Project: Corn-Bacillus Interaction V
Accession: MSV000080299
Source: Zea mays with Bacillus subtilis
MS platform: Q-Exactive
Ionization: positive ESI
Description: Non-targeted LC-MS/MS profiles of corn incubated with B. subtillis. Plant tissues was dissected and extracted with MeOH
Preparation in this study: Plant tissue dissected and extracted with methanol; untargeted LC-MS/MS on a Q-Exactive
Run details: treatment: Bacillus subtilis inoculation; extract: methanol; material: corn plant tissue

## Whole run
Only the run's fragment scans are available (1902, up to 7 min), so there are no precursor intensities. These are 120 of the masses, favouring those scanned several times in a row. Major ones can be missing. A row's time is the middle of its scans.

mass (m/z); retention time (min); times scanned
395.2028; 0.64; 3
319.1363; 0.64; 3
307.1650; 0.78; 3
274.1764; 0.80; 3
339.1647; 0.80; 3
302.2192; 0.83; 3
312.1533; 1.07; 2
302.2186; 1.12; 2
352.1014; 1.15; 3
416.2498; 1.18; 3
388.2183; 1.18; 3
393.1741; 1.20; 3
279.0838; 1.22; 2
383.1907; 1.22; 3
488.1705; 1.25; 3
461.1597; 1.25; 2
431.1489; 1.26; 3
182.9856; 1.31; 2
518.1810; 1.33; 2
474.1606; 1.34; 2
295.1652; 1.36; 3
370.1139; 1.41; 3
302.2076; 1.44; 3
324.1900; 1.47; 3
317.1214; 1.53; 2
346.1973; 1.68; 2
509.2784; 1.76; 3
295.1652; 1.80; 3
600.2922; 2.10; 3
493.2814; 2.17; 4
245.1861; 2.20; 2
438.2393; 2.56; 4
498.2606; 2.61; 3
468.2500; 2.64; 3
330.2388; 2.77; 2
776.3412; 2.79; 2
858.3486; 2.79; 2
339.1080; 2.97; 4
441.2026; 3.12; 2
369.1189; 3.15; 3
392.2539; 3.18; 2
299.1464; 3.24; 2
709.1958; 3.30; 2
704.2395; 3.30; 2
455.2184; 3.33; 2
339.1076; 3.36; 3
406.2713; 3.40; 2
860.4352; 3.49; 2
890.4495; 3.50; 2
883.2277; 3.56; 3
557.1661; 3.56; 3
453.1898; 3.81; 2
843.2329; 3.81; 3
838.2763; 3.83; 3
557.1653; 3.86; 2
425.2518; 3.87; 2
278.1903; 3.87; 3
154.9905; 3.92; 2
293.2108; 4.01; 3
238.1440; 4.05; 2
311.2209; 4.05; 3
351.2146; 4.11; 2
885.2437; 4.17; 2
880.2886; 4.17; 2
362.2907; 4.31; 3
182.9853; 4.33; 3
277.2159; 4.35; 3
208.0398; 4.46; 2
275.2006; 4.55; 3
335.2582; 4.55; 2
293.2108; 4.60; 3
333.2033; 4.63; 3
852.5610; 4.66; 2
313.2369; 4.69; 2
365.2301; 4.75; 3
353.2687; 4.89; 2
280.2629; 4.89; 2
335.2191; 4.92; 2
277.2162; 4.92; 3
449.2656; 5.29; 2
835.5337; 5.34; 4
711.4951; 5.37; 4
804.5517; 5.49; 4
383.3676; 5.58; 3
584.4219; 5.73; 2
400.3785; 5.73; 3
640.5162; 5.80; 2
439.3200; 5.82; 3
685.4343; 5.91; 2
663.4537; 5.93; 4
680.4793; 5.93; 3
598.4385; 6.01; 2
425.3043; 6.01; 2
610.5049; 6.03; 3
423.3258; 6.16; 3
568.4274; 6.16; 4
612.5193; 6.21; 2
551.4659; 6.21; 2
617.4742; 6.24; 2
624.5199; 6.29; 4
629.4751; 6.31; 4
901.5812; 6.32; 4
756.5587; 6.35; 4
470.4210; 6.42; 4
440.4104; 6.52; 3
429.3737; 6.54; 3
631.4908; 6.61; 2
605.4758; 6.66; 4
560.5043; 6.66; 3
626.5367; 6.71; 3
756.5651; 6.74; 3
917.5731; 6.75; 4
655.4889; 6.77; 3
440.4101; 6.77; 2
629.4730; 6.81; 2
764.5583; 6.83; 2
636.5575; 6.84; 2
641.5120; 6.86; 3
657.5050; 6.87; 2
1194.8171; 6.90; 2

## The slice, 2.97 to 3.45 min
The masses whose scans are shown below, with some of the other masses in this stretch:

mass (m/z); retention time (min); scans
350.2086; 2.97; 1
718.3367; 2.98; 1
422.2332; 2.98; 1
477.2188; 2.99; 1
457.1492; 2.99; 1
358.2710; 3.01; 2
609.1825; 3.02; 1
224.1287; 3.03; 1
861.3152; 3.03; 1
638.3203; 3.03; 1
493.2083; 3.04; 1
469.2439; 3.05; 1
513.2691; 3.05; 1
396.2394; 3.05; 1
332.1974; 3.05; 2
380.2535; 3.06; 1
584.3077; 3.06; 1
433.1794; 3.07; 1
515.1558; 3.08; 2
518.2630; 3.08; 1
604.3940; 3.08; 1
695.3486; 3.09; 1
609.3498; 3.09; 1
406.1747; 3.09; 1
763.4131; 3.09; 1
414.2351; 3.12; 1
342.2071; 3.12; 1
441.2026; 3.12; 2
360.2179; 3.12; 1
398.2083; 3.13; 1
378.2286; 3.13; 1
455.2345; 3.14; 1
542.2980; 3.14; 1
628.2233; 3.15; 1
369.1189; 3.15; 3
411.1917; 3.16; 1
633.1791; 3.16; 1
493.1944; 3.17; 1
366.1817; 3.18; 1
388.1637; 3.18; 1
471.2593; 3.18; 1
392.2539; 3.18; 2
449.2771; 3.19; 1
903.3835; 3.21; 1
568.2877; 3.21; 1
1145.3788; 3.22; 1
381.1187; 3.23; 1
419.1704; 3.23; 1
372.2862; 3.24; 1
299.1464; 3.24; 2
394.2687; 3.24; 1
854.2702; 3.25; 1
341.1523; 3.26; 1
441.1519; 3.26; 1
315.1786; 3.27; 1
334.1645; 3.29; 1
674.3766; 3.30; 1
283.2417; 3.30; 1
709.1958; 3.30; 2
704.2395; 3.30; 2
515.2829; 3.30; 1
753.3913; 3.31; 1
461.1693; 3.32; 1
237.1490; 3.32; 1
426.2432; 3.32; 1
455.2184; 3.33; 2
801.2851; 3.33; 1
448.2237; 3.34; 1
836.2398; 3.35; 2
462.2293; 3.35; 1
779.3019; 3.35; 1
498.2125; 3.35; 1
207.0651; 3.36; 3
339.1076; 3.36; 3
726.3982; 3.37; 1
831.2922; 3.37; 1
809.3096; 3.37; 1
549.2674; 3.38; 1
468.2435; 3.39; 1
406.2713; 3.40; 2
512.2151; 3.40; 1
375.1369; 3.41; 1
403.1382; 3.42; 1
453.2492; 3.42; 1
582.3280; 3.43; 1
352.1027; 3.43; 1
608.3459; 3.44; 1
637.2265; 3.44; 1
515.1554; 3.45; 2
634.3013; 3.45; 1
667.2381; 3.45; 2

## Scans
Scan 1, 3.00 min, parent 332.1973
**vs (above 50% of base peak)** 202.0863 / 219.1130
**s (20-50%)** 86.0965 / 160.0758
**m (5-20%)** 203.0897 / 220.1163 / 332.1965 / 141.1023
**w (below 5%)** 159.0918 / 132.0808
[M+H]+ of C18H25N3O3; a weak lead is COC(=O)C(Cc1c[nH]c2ccccc12)NC(=O)C(N)CC(C)C or something close to it.
Peaks:
m/z 332.1965 precursor
m/z 219.1130 C12H15N2O2+
m/z 202.0863 C12H12NO2+
m/z 160.0758 C10H10NO+
m/z 159.0918 C10H11N2+
m/z 141.1023 C7H13N2O+
m/z 132.0808 C9H10N+
m/z 86.0965 C5H12N+

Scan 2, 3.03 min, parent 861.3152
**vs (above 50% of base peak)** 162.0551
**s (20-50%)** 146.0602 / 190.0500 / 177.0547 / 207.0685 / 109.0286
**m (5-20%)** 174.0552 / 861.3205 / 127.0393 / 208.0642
Low-mass fragments fit 127.0393 C6H7O3+. No formula scored well. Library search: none.

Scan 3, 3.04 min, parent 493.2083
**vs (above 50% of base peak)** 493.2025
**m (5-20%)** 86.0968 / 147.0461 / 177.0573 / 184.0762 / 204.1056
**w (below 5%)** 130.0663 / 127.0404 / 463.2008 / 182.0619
Low-mass fragments fit 86.0968 C5H12N+. No formula scored well. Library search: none.

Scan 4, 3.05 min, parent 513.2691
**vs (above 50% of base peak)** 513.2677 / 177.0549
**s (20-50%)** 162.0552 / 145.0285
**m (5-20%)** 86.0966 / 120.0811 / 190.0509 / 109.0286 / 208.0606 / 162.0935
Low-mass fragments fit 120.0811 C8H10N+, 109.0286 C6H5O2+, 86.0966 C5H12N+. Commonly read as 86.0966 (leucine or isoleucine immonium), though other structures fit. No formula scored well. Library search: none.

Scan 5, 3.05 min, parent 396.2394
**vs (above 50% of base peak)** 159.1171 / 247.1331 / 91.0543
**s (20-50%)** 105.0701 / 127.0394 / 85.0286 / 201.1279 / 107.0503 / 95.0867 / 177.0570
Low-mass fragments fit 159.1171 C12H15+, 127.0394 C6H7O3+, 105.0701 C8H9+, 91.0543 C7H7+, 85.0286 C4H5O2+. Commonly read as 91.0543 (benzyl or tropylium), though other structures fit. No formula scored well. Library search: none.

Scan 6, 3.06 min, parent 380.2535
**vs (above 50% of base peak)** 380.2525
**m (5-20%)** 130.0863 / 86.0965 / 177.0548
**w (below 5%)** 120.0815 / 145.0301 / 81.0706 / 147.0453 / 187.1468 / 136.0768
Low-mass fragments fit 120.0815 C8H10N+, 86.0965 C5H12N+, 81.0706 C6H9+. Commonly read as 86.0965 (leucine or isoleucine immonium), though other structures fit. No formula scored well. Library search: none.

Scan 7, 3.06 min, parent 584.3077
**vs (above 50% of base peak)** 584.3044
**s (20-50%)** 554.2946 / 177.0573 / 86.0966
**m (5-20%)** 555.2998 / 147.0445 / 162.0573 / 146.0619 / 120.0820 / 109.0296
Low-mass fragments fit 86.0966 C5H12N+. Commonly read as 86.0966 (leucine or isoleucine immonium), though other structures fit. No formula scored well. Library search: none.

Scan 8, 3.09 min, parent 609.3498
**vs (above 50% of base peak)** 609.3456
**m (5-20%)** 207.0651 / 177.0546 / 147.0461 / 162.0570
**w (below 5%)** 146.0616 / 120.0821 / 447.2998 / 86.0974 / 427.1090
Precursor loses C6H10O5 to 447.2998. Low-mass fragments fit 86.0974 C5H12N+. Commonly read as 86.0974 (leucine or isoleucine immonium), though other structures fit. No formula scored well. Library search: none.

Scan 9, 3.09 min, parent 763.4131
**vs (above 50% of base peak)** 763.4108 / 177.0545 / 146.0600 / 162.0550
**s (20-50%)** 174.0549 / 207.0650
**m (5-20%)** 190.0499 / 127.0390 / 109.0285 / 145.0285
No formula scored well. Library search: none.

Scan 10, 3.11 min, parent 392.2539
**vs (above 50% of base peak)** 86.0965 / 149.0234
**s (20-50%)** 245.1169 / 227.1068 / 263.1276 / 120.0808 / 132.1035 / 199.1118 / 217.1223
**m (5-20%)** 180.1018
C21H34N3O4+; most likely C21H33N3O4 as [M+H]+. No structure assigned.
Peaks:
m/z 263.1276 C15H19O4+
m/z 245.1169 C15H17O3+
m/z 217.1223 C14H17O2+
m/z 199.1118 C14H15O+
m/z 180.1018 C10H14NO2+
m/z 149.0234 C8H5O3+
m/z 120.0808 C8H10N+
m/z 86.0965 C5H12N+
Ranked candidates for C21H33N3O4 [M+H]+:
COC(=O)C(Cc1ccccc1)NC(=O)C(NC(=O)C(N)CC(C)C)C(C)C (in silico) 11%
something else 89%

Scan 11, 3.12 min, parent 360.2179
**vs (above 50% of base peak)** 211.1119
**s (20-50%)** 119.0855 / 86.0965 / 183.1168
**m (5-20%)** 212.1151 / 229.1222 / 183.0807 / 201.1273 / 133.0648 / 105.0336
Ion formula probably C21H30NO4+.
Peaks:
m/z 229.1222 C15H17O2+
m/z 211.1119 C15H15O+
m/z 201.1273 C14H17O+
m/z 183.1168 C14H15+
m/z 183.0807 C13H11O+
m/z 133.0648 C9H9O+
m/z 119.0855 C9H11+
m/z 105.0336 C7H5O+
m/z 86.0965 C5H12N+

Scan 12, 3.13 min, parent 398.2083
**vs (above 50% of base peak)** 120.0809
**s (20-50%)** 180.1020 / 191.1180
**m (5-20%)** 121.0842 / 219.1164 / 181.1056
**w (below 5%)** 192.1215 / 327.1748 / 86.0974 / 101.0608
C22H28N3O4+; most likely C22H27N3O4 as [M+H]+. No structure assigned. Likely class: Polypeptides.
Peaks:
m/z 219.1164 C17H15+
m/z 191.1180 C11H15N2O+
m/z 180.1020 C10H14NO2+
m/z 120.0809 C8H10N+
Ranked candidates for C22H27N3O4 [M+H]+:
COC(=O)C(Cc1ccccc1)NC(=O)C(Cc1ccccc1)NC(=O)C(C)N (in silico) 16%
COC(=O)C(Cc1ccccc1)NC(=O)C(C)NC(=O)C(N)Cc1ccccc1 (in silico) 5%
something else 79%

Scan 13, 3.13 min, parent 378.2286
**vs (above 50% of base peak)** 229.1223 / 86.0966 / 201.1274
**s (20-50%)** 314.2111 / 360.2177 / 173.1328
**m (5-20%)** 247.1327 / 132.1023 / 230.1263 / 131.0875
C21H32NO5+; most likely C21H31NO5 as [M+H]+. No structure assigned.
Peaks:
m/z 360.2177 C21H30NO4+ (loss of H2O)
m/z 314.2111 C20H28NO2+ (loss of CH2O2 + H2O)
m/z 247.1327 C15H19O3+
m/z 229.1223 C15H17O2+
m/z 201.1274 C14H17O+
m/z 173.1328 C13H17+
m/z 132.1023 C6H14NO2+
m/z 86.0966 C5H12N+

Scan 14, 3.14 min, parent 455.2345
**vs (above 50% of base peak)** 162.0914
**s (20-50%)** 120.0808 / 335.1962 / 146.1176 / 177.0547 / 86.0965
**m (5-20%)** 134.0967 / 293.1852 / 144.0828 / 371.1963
Low-mass fragments fit 134.0967 C9H12N+, 120.0808 C8H10N+, 86.0965 C5H12N+. Commonly read as 120.0808 (phenylalanine immonium), 86.0965 (leucine or isoleucine immonium), though other structures fit. No formula scored well. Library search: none.

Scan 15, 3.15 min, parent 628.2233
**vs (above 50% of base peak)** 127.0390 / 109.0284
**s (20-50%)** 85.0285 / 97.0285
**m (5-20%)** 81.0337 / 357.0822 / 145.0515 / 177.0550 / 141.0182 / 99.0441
C28H38NO15+; most likely C28H34O15 as [M+NH4]+. No structure assigned.
Peaks:
m/z 357.0822 C15H17O10+
m/z 177.0550 C10H9O3+
m/z 141.0182 C6H5O4+
m/z 127.0390 C6H7O3+
m/z 109.0284 C6H5O2+
m/z 99.0441 C5H7O2+
m/z 97.0285 C5H5O2+
m/z 85.0285 C4H5O2+
m/z 81.0337 C5H5O+

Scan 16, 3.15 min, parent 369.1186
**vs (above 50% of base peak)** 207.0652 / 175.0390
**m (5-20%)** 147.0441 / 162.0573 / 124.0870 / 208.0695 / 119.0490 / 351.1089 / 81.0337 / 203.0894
The ion is C17H21O9+.
Peaks:
m/z 351.1089 C17H19O8+ (loss of H2O)
m/z 207.0652 C11H11O4+
m/z 175.0390 C10H7O3+
m/z 147.0441 C9H7O2+
m/z 119.0490 C8H7O+
m/z 81.0337 C5H5O+

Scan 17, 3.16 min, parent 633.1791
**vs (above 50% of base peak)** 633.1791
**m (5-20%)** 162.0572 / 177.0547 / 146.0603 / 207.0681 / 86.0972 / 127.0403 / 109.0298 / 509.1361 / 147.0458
Elutes with scan 15, and together they fit one molecule, C28H34O15, as [M+NH4]+ there and [M+Na]+ here. Without that clue: Low-mass fragments fit 86.0972 C5H12N+. Commonly read as 86.0972 (leucine or isoleucine immonium), though other structures fit. No formula scored well. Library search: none.

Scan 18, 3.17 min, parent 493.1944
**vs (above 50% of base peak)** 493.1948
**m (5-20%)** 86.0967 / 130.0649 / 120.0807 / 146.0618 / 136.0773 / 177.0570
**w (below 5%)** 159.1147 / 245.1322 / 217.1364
C25H30N2NaO7+; most likely C25H30N2O7 as [M+Na]+. No structure assigned. Another ion of the same compound would help confirm this.
Peaks:
m/z 493.1948 precursor
m/z 245.1322 C19H17+
m/z 177.0570 C13H7N+•
m/z 130.0649 C9H8N+
m/z 120.0807 C8H10N+
m/z 86.0967 C5H12N+

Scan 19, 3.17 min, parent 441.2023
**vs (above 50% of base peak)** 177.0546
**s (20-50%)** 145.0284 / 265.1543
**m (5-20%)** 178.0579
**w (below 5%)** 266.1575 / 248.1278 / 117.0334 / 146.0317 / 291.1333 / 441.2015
Putatively Diferuloyl putrescine (C24H28N2O6, [M+H]+): COc1cc(C=CC(=O)NCCCCNC(=O)C=Cc2ccc(O)c(OC)c2)ccc1O.
Peaks:
m/z 441.2015 precursor
m/z 291.1333 C15H19N2O4+ from *C(=O)NCCCCNC(=O)C=Cc1ccc(O)c(OC)c1
m/z 265.1543 C14H21N2O3+ from *NCCCCNC(=O)C=Cc1ccc(O)c(OC)c1
m/z 248.1278 C14H18NO3+ from *CCCCNC(=O)C=Cc1ccc(O)c(OC)c1
m/z 177.0546 C10H9O3+ feruloyl acylium
m/z 145.0284 C9H5O2+
m/z 117.0334 C8H5O+

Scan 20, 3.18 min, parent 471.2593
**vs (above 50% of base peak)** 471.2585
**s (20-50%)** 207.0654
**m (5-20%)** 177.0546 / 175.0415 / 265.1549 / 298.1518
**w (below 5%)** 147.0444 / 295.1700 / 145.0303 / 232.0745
No formula scored well. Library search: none.

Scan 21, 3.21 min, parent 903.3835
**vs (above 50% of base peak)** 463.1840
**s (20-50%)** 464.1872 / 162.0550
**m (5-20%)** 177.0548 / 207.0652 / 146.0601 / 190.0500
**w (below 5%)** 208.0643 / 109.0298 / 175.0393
Elutes with scan 19, and together they fit one molecule, C24H28N2O6, as [M+H]+ there and [2M+Na]+ here. [2M+Na]+ of C24H28N2O6; best candidate, uncertain: Diferuloyl putrescine, COc1cc(C=CC(=O)NCCCCNC(=O)C=Cc2ccc(O)c(OC)c2)ccc1O. Another ion of the same compound would help confirm this.
Peaks:
m/z 190.0500 C10H8NO3+
m/z 177.0548 C10H9O3+
m/z 175.0393 C10H7O3+
m/z 162.0550 C9H8NO2+
m/z 146.0601 C9H8NO+

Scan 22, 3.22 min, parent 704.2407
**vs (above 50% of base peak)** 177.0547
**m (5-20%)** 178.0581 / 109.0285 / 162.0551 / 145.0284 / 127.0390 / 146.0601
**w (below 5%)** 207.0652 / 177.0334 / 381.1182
C30H42NO18+; most likely C30H38O18 as [M+NH4]+. No structure assigned.
Peaks:
m/z 207.0652 C11H11O4+
m/z 177.0547 C10H9O3+
m/z 162.0551 C9H8NO2+
m/z 145.0284 C9H5O2+
m/z 127.0390 C6H7O3+
m/z 109.0285 C6H5O2+
Ranked candidates for C30H38O18 [M+NH4]+:
COc1cc(C=CC(=O)OCC2OC(COC(C)=O)(OC3OC(COC(C)=O)C(OC(C)=O)C(O)C3OC(C)=O)C(O)C2O)ccc1O 11%
COc1cc(C=CC(=O)OC2C(O)C(CO)OC2(COC(C)=O)OC2OC(COC(C)=O)C(O)C(OC(C)=O)C2OC(C)=O)ccc1O 6%
COc1cc(C=CC(=O)OCC2OC(COC(C)=O)(OC3OC(COC(C)=O)C(OC(C)=O)C(OC(C)=O)C3O)C(O)C2O)ccc1O (in silico) 3%
something else 80%

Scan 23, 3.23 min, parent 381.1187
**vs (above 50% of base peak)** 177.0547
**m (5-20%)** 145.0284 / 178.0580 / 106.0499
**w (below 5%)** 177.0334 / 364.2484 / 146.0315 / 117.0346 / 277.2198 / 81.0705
The ion is C18H21O9+.
Peaks:
m/z 177.0547 C10H9O3+
m/z 145.0284 C9H5O2+

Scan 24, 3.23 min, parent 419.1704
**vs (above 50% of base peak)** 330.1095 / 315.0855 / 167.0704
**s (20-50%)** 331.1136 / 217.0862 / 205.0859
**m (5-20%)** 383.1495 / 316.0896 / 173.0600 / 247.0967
[M+H]+ of C22H26O8; probably syringaresinol, COc1cc(C2OCC3C(c4cc(OC)c(O)c(OC)c4)OCC23)cc(OC)c1O or a near isomer.
Peaks:
m/z 383.1495 C22H23O6+ (loss of 2 H2O)
m/z 330.1095 C18H18O6+•
m/z 315.0855 C17H15O6+
m/z 247.0967 C14H15O4+
m/z 217.0862 C13H13O3+
m/z 205.0859 C12H13O3+
m/z 173.0600 C11H9O2+
m/z 167.0704 C9H11O3+
Ranked candidates for C22H26O8 [M+H]+:
syringaresinol, COc1cc(C2OCC3C(c4cc(OC)c(O)c(OC)c4)OCC23)cc(OC)c1O 42%
something else 58%

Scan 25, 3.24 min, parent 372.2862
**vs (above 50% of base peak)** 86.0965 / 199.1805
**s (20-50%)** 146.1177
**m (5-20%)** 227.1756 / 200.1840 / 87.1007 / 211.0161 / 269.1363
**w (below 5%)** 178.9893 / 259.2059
C19H38N3O4+; most likely C19H37N3O4 as [M+H]+. No structure assigned.
Peaks:
m/z 259.2059 C18H27O+
m/z 227.1756 C12H23N2O2+
m/z 199.1805 C11H23N2O+
m/z 146.1177 C7H16NO2+
m/z 86.0965 C5H12N+

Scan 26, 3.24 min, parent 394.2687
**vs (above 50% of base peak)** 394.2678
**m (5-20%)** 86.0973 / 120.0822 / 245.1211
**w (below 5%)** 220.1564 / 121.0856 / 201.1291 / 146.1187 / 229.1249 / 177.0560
Comes out with scan 25, and the two masses fit one molecule, C19H37N3O4, as [M+H]+ there and [M+Na]+ here. That would make the ion C19H37N3NaO4+.

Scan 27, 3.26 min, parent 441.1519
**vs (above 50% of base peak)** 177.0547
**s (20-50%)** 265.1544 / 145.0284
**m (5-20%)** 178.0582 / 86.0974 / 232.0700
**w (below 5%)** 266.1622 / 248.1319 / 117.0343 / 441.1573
Appears at about the same time as scan 24, and the two masses fit one molecule, C22H26O8, as [M+H]+ there and [M+Na]+ here. That would make the ion C22H26NaO8+.
Peaks:
m/z 441.1573 precursor
m/z 177.0547 C10H9O3+
m/z 145.0284 C9H5O2+

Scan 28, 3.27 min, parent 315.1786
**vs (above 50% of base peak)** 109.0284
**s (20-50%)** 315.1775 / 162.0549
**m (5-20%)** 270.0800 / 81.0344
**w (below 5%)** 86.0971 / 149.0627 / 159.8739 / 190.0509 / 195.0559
Low-mass fragments fit 81.0344 C5H5O+. Candidate ion formulas, none certain: C16H27O6+ 0.18. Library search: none.

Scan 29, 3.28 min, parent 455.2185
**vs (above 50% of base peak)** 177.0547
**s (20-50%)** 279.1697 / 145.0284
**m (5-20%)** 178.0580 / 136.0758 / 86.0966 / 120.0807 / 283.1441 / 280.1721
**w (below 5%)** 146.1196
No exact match. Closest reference: Diferuloyl putrescine, COc1cc(C=CC(=O)NCCCCNC(=O)C=Cc2ccc(O)c(OC)c2)ccc1O ([M+H]+ 441.2020), shifted by +14.0157 (+CH2). Likely C25H30N2O6, observed as [M+H]+. Treat the relationship as a lead only.
Peaks:
m/z 279.1697 C15H23N2O3+
m/z 177.0547 C10H9O3+
m/z 145.0284 C9H5O2+

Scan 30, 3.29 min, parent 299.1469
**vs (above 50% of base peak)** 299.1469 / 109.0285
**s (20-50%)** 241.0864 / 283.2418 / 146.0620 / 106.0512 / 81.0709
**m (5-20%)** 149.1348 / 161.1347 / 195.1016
Low-mass fragments fit 81.0709 C6H9+. No formula scored well. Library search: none.

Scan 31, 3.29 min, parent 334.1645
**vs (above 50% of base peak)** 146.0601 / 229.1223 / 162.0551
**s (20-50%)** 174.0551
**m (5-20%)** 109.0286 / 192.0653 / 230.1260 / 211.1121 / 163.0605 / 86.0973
C18H24NO5+; most likely C18H23NO5 as [M+H]+. No structure assigned.
Peaks:
m/z 229.1223 C15H17O2+
m/z 211.1121 C15H15O+
m/z 192.0653 C10H10NO3+
m/z 174.0551 C10H8NO2+
m/z 162.0551 C9H8NO2+
m/z 146.0601 C9H8NO+
m/z 109.0286 C6H5O2+
m/z 86.0973 C5H12N+

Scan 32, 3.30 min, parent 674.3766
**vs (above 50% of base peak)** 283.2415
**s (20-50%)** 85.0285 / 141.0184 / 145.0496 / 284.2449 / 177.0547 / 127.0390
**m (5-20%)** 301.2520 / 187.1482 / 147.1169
C33H56NO13+; most likely C33H52O13 as [M+NH4]+. No structure assigned.
Peaks:
m/z 301.2520 C21H33O+
m/z 283.2415 C21H31+
m/z 187.1482 C14H19+
m/z 177.0547 C10H9O3+
m/z 147.1169 C11H15+
m/z 145.0496 C6H9O4+
m/z 141.0184 C6H5O4+
m/z 127.0390 C6H7O3+
m/z 85.0285 C4H5O2+

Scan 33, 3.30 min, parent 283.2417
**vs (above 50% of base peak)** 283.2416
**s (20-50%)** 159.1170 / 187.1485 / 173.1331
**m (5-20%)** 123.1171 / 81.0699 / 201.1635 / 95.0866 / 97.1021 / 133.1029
The ion is C21H31+. Another ion of the same compound would help confirm this.
Peaks:
m/z 283.2416 precursor
m/z 201.1635 C15H21+ (loss of C6H10)
m/z 187.1485 C14H19+ (loss of C7H12)
m/z 173.1331 C13H17+
m/z 159.1170 C12H15+
m/z 123.1171 C9H15+
m/z 97.1021 C7H13+
m/z 95.0866 C7H11+
m/z 81.0699 C6H9+

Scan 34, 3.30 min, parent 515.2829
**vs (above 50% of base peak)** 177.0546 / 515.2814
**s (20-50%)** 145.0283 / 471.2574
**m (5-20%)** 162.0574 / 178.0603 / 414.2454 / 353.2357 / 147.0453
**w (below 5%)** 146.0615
Ion formula probably C24H44NaO10+. A better scan would help confirm this.
Peaks:
m/z 515.2814 precursor
m/z 177.0546 C10H9O3+
m/z 145.0283 C9H5O2+

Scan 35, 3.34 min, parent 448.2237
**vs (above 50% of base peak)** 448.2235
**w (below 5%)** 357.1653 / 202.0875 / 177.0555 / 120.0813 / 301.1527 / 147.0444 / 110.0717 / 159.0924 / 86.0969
Low-mass fragments fit 120.0813 C8H10N+, 86.0969 C5H12N+. Commonly read as 120.0813 (phenylalanine immonium), 86.0969 (leucine or isoleucine immonium), though other structures fit. No formula scored well. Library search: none.

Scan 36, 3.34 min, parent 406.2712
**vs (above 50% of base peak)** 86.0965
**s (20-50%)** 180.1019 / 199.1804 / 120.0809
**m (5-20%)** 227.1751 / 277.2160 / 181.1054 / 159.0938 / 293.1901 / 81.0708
C22H36N3O4+; most likely C22H35N3O4 as [M+H]+. No structure assigned.
Peaks:
m/z 293.1901 C21H25O+
m/z 277.2160 C18H29O2+
m/z 227.1751 C12H23N2O2+
m/z 199.1804 C11H23N2O+
m/z 180.1019 C10H14NO2+
m/z 120.0809 C8H10N+
m/z 86.0965 C5H12N+
m/z 81.0708 C6H9+
Ranked candidates for C22H35N3O4 [M+H]+:
COC(=O)C(Cc1ccccc1)NC(=O)C(CC(C)C)NC(=O)C(N)CC(C)C (in silico) 19%
something else 81%

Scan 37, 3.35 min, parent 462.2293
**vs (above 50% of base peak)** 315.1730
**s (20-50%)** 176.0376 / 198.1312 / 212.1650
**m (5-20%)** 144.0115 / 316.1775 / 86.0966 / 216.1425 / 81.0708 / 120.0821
Low-mass fragments fit 86.0966 C5H12N+, 81.0708 C6H9+. Commonly read as 86.0966 (leucine or isoleucine immonium), though other structures fit. No formula scored well. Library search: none.

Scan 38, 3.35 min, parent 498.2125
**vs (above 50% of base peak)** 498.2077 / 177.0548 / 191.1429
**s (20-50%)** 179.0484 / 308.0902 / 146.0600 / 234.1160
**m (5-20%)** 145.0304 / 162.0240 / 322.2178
No formula scored well. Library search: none.

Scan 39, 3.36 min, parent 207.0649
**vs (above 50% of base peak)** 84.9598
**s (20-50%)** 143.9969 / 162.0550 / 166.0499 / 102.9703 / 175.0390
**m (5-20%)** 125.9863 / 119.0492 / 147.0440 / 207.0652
Reads as calcium adduct ion (CaC5H15N2O4+).

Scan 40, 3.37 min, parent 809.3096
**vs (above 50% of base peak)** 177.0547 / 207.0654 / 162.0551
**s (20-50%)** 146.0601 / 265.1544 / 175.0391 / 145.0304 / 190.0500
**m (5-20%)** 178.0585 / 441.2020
Ion formula probably C41H49N2O15+. A better scan would help confirm this.
Peaks:
m/z 441.2020 C24H29N2O6+
m/z 265.1544 C14H21N2O3+
m/z 207.0654 C11H11O4+
m/z 190.0500 C10H8NO3+
m/z 177.0547 C10H9O3+
m/z 175.0391 C10H7O3+
m/z 162.0551 C9H8NO2+
m/z 146.0601 C9H8NO+

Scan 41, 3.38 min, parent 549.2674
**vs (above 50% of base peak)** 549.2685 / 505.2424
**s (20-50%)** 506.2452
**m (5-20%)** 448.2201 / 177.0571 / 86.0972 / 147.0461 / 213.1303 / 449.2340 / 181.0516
C28H38N4NaO6+; most likely C28H38N4O6 as [M+Na]+. No structure assigned. Another ion of the same compound would help confirm this.
Peaks:
m/z 549.2685 precursor
m/z 448.2201 C24H31N3NaO4+
m/z 177.0571 C13H7N+•
m/z 86.0972 C5H12N+

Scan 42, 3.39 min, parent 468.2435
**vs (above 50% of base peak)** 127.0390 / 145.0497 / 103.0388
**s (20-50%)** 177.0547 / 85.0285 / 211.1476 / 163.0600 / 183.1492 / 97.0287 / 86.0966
The ion is C20H38NO11+. A better scan would help confirm this.
Peaks:
m/z 211.1476 C16H19+
m/z 177.0547 C10H9O3+
m/z 163.0600 C6H11O5+
m/z 145.0497 C6H9O4+
m/z 127.0390 C6H7O3+
m/z 103.0388 C4H7O3+
m/z 97.0287 C5H5O2+
m/z 85.0285 C4H5O2+

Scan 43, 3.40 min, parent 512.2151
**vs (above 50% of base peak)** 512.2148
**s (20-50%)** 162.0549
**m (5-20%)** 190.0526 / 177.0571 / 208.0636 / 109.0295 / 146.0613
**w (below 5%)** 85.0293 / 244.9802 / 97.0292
Low-mass fragments fit 97.0292 C5H5O2+, 85.0293 C4H5O2+. No formula scored well. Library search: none.

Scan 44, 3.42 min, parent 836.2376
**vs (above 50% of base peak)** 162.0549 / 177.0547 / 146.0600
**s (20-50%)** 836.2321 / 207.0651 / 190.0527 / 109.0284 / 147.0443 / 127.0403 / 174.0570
No formula scored well. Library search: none.

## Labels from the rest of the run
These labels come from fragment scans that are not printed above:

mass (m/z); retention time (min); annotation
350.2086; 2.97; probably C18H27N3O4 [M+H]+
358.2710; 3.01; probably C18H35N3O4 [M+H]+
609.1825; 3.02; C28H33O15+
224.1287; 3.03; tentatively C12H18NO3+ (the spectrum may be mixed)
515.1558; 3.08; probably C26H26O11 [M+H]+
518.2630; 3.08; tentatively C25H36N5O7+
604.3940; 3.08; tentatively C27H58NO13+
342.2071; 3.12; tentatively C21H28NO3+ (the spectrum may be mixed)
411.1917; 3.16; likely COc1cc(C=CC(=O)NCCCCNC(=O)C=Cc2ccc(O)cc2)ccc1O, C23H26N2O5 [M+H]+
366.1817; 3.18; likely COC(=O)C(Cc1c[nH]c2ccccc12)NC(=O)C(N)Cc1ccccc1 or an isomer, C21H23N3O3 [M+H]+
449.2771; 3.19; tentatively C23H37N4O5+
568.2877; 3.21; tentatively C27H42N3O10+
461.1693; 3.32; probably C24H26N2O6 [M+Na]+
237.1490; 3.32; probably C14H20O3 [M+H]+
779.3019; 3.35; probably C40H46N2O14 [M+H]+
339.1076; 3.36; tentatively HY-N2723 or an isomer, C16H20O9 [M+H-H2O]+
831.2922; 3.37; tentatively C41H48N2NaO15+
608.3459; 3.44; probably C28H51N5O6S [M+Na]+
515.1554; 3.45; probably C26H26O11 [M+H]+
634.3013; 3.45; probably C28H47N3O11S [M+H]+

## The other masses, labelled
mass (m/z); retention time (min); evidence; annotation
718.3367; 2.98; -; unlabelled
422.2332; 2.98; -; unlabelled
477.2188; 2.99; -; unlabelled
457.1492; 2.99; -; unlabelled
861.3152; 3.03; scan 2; unlabelled
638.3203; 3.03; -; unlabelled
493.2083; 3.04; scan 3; unlabelled
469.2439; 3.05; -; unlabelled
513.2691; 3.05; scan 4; unlabelled
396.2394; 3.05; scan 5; unlabelled
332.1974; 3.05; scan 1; tentatively COC(=O)C(Cc1c[nH]c2ccccc12)NC(=O)C(N)CC(C)C or an isomer, C18H25N3O3 [M+H]+
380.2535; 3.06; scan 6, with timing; probably [M+Na]+ of the molecule that gives 358.2710 (C18H35N3O4)
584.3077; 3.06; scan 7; unlabelled
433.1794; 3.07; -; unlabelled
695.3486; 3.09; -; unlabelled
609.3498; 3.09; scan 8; unlabelled
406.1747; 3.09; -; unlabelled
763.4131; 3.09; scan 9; unlabelled
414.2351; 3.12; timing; probably [M+Na]+ of the molecule that gives 392.2539 (C21H33N3O4)
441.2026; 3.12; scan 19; putatively Diferuloyl putrescine, C24H28N2O6 [M+H]+
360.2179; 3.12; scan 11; tentatively C21H30NO4+
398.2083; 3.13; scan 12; probably C22H27N3O4 [M+H]+
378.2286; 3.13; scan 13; probably C21H31NO5 [M+H]+
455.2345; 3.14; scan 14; unlabelled
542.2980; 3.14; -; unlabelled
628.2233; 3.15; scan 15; probably C28H34O15 [M+NH4]+
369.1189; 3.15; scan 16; C17H21O9+
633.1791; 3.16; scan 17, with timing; probably [M+Na]+ of the molecule that gives 628.2233 (C28H34O15)
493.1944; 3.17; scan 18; probably C25H30N2O7 [M+Na]+
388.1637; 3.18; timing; probably [M+Na]+ of the molecule that gives 366.1817 (C21H23N3O3)
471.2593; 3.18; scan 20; unlabelled
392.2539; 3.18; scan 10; probably C21H33N3O4 [M+H]+
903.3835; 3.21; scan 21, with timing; probably [2M+Na]+ of the molecule that gives 441.2026 (putatively Diferuloyl putrescine)
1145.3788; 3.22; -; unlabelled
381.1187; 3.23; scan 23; C18H21O9+
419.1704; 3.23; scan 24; likely syringaresinol or an isomer, C22H26O8 [M+H]+
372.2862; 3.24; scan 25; probably C19H37N3O4 [M+H]+
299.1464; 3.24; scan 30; unlabelled
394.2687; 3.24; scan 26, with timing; probably [M+Na]+ of the molecule that gives 372.2862 (C19H37N3O4)
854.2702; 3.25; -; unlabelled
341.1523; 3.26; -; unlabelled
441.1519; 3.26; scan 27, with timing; probably [M+Na]+ of the molecule that gives 419.1704 (likely syringaresinol or an isomer)
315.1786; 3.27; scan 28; unlabelled
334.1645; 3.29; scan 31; probably C18H23NO5 [M+H]+
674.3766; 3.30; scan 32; probably C33H52O13 [M+NH4]+
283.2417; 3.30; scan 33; probably C21H31+
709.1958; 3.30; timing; probably [M+Na]+ of the molecule that gives 704.2395 (C30H38O18)
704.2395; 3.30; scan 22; probably C30H38O18 [M+NH4]+
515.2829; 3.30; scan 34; tentatively C24H44NaO10+
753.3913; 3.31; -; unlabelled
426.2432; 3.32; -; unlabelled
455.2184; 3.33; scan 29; probably C25H30N2O6 [M+H]+
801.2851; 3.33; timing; probably [M+Na]+ of the molecule that gives 779.3019 (C40H46N2O14)
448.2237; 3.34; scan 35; unlabelled
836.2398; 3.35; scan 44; unlabelled
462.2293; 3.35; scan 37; unlabelled
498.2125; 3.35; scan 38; unlabelled
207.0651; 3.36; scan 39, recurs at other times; probably a calcium adduct ion (perhaps background, or a peak's tail)
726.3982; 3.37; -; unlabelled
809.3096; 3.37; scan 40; tentatively C41H49N2O15+
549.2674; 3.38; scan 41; probably C28H38N4O6 [M+Na]+
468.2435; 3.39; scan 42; probably C20H38NO11+
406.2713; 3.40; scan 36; probably C22H35N3O4 [M+H]+
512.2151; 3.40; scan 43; unlabelled
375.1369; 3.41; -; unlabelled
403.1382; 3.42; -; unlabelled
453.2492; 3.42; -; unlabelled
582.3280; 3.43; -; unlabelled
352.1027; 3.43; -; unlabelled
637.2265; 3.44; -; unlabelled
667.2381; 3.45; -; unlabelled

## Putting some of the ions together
- At 3.01 min, 2 masses probably come from one molecule, C18H35N3O4: 358.2710 [M+H]+ and 380.2535 [M+Na]+.
- At 3.12 min, 2 masses probably come from one molecule, putatively Diferuloyl putrescine (C24H28N2O6): 441.2026 [M+H]+ and 903.3835 [2M+Na]+.
- At 3.15 min, 2 masses probably come from one molecule, C28H34O15: 628.2233 [M+NH4]+ and 633.1791 [M+Na]+.
- At 3.18 min, 2 masses probably come from one molecule, likely COC(=O)C(Cc1c[nH]c2ccccc12)NC(=O)C(N)Cc1ccccc1 or an isomer (C21H23N3O3): 366.1817 [M+H]+ and 388.1637 [M+Na]+.
- At 3.18 min, 2 masses probably come from one molecule, C21H33N3O4: 392.2539 [M+H]+ and 414.2351 [M+Na]+.
- At 3.23 min, 2 masses probably come from one molecule, likely syringaresinol or an isomer (C22H26O8): 419.1704 [M+H]+ and 441.1519 [M+Na]+.
- At 3.24 min, 2 masses probably come from one molecule, C19H37N3O4: 372.2862 [M+H]+ and 394.2687 [M+Na]+.
- At 3.30 min, 2 masses probably come from one molecule, C30H38O18: 704.2395 [M+NH4]+ and 709.1958 [M+Na]+.
- At 3.35 min, 2 masses probably come from one molecule, C40H46N2O14: 779.3019 [M+H]+ and 801.2851 [M+Na]+.